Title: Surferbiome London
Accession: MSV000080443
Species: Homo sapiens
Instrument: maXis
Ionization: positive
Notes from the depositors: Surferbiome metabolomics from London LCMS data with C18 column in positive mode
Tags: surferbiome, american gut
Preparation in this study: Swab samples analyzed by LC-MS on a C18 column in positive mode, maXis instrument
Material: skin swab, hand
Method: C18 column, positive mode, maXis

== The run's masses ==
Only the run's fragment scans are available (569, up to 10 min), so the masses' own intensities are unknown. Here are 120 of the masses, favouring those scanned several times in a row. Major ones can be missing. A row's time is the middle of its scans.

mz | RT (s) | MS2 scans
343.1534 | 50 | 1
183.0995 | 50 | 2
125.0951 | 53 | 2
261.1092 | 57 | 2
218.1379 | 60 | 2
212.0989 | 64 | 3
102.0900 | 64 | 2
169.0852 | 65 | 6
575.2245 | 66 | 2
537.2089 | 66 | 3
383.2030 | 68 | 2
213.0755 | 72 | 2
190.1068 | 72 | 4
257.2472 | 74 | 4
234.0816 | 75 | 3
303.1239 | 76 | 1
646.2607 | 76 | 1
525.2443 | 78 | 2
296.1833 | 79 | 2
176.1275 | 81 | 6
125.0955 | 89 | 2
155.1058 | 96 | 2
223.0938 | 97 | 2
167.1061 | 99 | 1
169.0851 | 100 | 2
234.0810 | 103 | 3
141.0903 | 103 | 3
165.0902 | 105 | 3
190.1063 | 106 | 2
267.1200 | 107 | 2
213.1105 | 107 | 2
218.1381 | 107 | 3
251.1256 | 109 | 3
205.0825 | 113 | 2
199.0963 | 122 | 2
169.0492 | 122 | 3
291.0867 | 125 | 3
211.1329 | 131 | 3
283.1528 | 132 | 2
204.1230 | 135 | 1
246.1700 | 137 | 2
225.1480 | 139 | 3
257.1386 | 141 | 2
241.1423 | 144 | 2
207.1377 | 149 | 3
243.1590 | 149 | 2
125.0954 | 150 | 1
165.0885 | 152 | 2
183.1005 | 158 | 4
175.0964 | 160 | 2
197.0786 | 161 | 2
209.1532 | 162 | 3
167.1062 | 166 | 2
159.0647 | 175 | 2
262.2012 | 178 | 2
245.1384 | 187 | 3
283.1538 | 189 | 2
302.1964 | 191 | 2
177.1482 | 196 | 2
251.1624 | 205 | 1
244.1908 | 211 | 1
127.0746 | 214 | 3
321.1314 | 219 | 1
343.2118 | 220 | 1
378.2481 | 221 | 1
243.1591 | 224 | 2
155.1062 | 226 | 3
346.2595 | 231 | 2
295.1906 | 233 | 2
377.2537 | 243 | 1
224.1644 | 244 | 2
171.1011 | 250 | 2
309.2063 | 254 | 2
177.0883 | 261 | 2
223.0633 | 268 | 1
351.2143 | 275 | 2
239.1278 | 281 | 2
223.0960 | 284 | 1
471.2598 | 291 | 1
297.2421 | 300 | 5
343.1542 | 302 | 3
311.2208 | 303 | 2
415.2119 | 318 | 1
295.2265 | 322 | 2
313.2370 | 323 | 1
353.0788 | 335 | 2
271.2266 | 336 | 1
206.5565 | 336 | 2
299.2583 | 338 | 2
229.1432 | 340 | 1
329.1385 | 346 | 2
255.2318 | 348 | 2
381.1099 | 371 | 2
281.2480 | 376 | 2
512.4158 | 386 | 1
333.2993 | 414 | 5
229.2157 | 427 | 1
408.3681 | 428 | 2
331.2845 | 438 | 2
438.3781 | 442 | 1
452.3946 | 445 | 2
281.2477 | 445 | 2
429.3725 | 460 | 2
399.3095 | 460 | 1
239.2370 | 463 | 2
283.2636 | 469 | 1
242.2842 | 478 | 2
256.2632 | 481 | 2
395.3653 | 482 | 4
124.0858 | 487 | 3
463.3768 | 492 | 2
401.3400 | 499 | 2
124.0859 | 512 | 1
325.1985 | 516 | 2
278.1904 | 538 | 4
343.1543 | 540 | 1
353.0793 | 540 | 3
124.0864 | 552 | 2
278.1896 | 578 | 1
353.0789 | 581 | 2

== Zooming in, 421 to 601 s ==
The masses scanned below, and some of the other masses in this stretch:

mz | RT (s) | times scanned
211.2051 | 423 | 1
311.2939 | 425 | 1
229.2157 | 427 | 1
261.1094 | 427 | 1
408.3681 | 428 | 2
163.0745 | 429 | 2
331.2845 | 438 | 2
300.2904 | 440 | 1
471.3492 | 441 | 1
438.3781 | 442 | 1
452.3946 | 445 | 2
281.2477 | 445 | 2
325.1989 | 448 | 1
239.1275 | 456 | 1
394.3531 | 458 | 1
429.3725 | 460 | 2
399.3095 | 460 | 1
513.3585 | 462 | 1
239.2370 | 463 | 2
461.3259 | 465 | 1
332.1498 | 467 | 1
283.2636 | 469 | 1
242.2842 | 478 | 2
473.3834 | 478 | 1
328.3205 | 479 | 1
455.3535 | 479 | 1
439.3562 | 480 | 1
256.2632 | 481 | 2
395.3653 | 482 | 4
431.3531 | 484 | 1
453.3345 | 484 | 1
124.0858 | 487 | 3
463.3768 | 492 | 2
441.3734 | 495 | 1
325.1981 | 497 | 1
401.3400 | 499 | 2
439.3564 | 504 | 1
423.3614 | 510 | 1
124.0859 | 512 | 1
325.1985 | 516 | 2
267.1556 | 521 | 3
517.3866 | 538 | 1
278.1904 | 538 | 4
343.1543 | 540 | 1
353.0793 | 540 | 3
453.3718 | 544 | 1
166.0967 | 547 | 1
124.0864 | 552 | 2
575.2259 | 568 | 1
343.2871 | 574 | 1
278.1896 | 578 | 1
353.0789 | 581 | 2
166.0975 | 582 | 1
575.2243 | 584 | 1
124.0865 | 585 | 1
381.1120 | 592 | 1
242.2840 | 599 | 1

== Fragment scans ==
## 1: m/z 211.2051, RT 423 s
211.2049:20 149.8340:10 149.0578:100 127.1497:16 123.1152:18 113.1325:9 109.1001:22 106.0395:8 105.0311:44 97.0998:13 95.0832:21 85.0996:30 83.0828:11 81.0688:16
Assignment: The ion is C14H27O+. A better scan would help confirm this. Some main peaks are unassigned, so the spectrum may be mixed.

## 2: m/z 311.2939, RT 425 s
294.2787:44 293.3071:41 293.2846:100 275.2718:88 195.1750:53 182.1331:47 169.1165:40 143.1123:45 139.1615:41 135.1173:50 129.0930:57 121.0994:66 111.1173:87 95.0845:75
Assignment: The ion is C20H39O2+. Some main peaks are unassigned, so the spectrum may be mixed.

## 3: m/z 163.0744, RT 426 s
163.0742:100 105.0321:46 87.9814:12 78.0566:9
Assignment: Likely formula C10H10O2 ([M+H]+, ion C10H11O2+). A better scan would help confirm this.
Candidates for C10H10O2 [M+H]+, with the chance of each:
- 0.31 Benzoylacetone, CC(=O)CC(=O)c1ccccc1
- 0.10 [6-(2-methoxyethenyl)cyclohexa-2,4-dien-1-ylidene]methanone, COC=CC1C=CC=CC1=C=O
- 0.10 Allyl benzoate, C=CCOC(=O)c1ccccc1
- 0.49 not listed
Fragment ions:
- 105.0321 C7H5O+
- 163.0742 C10H11O2+ precursor

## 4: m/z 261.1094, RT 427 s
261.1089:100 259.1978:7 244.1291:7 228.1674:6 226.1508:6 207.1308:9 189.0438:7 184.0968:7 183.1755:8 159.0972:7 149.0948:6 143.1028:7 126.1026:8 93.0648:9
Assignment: The ion is C13H18NaO4+. Another ion of the same compound would help confirm this.

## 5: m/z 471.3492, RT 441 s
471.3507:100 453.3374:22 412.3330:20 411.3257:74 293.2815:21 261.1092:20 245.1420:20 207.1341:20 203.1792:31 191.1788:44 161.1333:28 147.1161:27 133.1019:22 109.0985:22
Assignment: Neutral losses: H2O to 453.3374, C2H4O2 to 411.3257. Fragments with one fitting formula: 147.1161 C11H15+.

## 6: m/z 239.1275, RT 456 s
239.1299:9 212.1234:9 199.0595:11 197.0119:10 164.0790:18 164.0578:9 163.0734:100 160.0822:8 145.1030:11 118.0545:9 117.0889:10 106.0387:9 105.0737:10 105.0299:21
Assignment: Likely formula C13H18O4 ([M+H]+, ion C13H19O4+). Some main peaks are unassigned, so the spectrum may be mixed.

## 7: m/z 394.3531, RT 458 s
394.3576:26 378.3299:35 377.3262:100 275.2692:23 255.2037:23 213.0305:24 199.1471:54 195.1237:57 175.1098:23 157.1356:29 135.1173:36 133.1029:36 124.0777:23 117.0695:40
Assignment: Neutral losses: NH3 to 377.3262. Fragments with one fitting formula: 117.0695 C9H9+.

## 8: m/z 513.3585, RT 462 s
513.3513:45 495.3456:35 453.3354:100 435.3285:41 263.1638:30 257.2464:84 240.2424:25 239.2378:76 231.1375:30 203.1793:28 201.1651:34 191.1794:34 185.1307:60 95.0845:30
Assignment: The ion is C32H49O5+.

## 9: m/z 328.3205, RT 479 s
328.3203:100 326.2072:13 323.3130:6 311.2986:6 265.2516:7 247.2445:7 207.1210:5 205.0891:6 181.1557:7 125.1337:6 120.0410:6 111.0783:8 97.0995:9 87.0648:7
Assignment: Tentative composition C20H42NO2+.

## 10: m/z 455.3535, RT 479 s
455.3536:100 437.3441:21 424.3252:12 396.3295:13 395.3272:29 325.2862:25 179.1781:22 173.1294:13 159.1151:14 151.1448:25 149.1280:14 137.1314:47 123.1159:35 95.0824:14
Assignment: Fragments with one fitting formula: 137.1314 C10H17+, 123.1159 C9H15+.

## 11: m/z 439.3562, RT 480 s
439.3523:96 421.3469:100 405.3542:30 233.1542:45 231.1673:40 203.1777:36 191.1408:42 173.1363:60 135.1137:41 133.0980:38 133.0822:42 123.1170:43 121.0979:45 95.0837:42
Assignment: Tentative composition C30H47O2+. Some main peaks are unassigned, so the spectrum may be mixed.

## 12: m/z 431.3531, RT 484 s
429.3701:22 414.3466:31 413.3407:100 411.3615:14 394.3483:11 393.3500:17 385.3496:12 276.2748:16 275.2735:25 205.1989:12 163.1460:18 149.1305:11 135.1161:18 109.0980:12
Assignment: The ion is C28H47O3+.

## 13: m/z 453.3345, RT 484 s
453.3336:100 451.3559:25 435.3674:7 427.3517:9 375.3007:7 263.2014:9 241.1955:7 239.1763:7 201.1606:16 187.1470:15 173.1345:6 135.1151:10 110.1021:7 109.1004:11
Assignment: The ion is C28H46NaO3+. Another ion of the same compound would help confirm this.

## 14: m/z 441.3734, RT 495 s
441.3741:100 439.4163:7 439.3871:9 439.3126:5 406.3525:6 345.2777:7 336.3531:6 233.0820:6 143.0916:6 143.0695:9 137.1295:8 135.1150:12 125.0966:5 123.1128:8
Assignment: Tentative composition C30H49O2+.

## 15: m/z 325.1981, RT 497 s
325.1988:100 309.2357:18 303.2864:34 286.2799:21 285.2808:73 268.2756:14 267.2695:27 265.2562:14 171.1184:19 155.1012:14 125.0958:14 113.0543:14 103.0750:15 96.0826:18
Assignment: Tentative composition C16H30NaO5+. A better scan would help confirm this. Some main peaks are unassigned, so the spectrum may be mixed.

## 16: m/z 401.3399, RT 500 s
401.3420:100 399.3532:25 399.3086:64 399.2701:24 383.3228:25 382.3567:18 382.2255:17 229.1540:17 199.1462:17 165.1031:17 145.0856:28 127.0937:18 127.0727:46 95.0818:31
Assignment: Tentative composition C27H45O2+. A better scan would help confirm this. Some main peaks are unassigned, so the spectrum may be mixed.

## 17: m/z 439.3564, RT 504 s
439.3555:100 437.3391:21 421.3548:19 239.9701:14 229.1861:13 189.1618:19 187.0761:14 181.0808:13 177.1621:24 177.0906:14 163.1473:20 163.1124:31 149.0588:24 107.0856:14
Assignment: Tentative composition C30H47O2+. A better scan would help confirm this.

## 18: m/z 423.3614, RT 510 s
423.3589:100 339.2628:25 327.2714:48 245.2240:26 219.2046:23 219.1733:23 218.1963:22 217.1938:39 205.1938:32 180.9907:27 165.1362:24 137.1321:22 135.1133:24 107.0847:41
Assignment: Tentative composition C30H47O+. A better scan would help confirm this. Some main peaks are unassigned, so the spectrum may be mixed.

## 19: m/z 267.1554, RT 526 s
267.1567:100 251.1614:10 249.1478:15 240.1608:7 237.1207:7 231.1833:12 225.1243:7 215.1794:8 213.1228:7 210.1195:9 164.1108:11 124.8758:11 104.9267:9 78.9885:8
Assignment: Neutral losses: 3 H2O to 213.1228.

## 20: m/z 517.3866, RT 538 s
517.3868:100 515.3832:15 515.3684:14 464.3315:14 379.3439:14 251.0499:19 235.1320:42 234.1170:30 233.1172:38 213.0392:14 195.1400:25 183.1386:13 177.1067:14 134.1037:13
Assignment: Not annotated.

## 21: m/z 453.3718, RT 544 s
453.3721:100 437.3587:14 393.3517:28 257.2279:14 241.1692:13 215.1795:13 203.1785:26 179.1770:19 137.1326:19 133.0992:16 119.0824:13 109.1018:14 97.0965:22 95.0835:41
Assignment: Tentative composition C31H49O2+. Some main peaks are unassigned, so the spectrum may be mixed.

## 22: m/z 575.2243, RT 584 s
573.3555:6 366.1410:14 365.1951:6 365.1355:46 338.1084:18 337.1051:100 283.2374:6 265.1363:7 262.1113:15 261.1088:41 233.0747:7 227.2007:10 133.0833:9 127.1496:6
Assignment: Likely formula C31H36O9 ([M+Na]+, ion C31H36NaO9+).
Fragment ions:
- 227.2007 C14H27O2+
- 261.1088 C13H18NaO4+
- 365.1951 C20H29O6+

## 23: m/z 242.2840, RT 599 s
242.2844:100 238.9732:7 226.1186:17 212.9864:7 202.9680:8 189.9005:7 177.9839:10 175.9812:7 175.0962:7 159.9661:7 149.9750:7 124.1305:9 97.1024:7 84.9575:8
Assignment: Tentative composition C16H36N+.

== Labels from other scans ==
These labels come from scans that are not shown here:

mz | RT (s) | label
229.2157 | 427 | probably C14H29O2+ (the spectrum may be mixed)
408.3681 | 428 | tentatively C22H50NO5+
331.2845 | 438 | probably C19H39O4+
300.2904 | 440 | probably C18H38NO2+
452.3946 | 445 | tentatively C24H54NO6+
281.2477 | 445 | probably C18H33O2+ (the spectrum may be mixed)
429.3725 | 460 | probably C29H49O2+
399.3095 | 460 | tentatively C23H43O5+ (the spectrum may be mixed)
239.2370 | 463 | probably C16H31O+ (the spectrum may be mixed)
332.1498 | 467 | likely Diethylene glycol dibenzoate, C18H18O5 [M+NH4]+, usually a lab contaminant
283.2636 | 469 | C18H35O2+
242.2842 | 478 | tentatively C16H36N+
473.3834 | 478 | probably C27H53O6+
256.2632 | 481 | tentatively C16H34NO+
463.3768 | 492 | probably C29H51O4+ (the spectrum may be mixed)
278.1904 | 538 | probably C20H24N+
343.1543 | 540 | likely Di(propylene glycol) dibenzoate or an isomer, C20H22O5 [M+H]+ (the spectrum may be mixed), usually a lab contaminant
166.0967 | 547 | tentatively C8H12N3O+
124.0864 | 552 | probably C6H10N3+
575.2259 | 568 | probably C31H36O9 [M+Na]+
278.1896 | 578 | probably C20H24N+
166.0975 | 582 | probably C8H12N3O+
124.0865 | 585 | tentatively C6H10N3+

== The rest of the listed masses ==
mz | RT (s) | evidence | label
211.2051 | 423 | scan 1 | probably C14H27O+ (the spectrum may be mixed)
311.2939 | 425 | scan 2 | probably C20H39O2+ (the spectrum may be mixed)
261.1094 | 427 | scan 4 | probably C13H18NaO4+
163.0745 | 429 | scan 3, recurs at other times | probably C10H10O2 [M+H]+ (perhaps background, or a peak's tail)
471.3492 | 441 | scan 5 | unassigned
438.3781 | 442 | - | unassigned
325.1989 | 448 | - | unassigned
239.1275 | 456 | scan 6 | probably C13H18O4 [M+H]+ (the spectrum may be mixed)
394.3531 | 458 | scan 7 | unassigned
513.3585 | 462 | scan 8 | probably C32H49O5+
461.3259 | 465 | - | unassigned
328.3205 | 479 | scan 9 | tentatively C20H42NO2+
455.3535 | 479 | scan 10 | unassigned
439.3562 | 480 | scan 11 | tentatively C30H47O2+ (the spectrum may be mixed)
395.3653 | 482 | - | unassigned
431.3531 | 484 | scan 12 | probably C28H47O3+
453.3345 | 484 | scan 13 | probably C28H46NaO3+
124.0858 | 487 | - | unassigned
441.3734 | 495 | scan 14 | tentatively C30H49O2+
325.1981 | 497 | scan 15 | tentatively C16H30NaO5+ (the spectrum may be mixed)
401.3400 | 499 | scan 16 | tentatively C27H45O2+ (the spectrum may be mixed)
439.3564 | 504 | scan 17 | tentatively C30H47O2+
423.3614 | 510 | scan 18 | tentatively C30H47O+ (the spectrum may be mixed)
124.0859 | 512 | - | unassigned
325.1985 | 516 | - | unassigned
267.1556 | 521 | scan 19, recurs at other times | unassigned (perhaps background, or a peak's tail)
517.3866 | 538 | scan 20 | unassigned
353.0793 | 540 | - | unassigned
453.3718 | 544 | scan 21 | tentatively C31H49O2+ (the spectrum may be mixed)
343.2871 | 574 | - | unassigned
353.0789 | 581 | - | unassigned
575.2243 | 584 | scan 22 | probably C31H36O9 [M+Na]+
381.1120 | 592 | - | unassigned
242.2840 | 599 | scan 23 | tentatively C16H36N+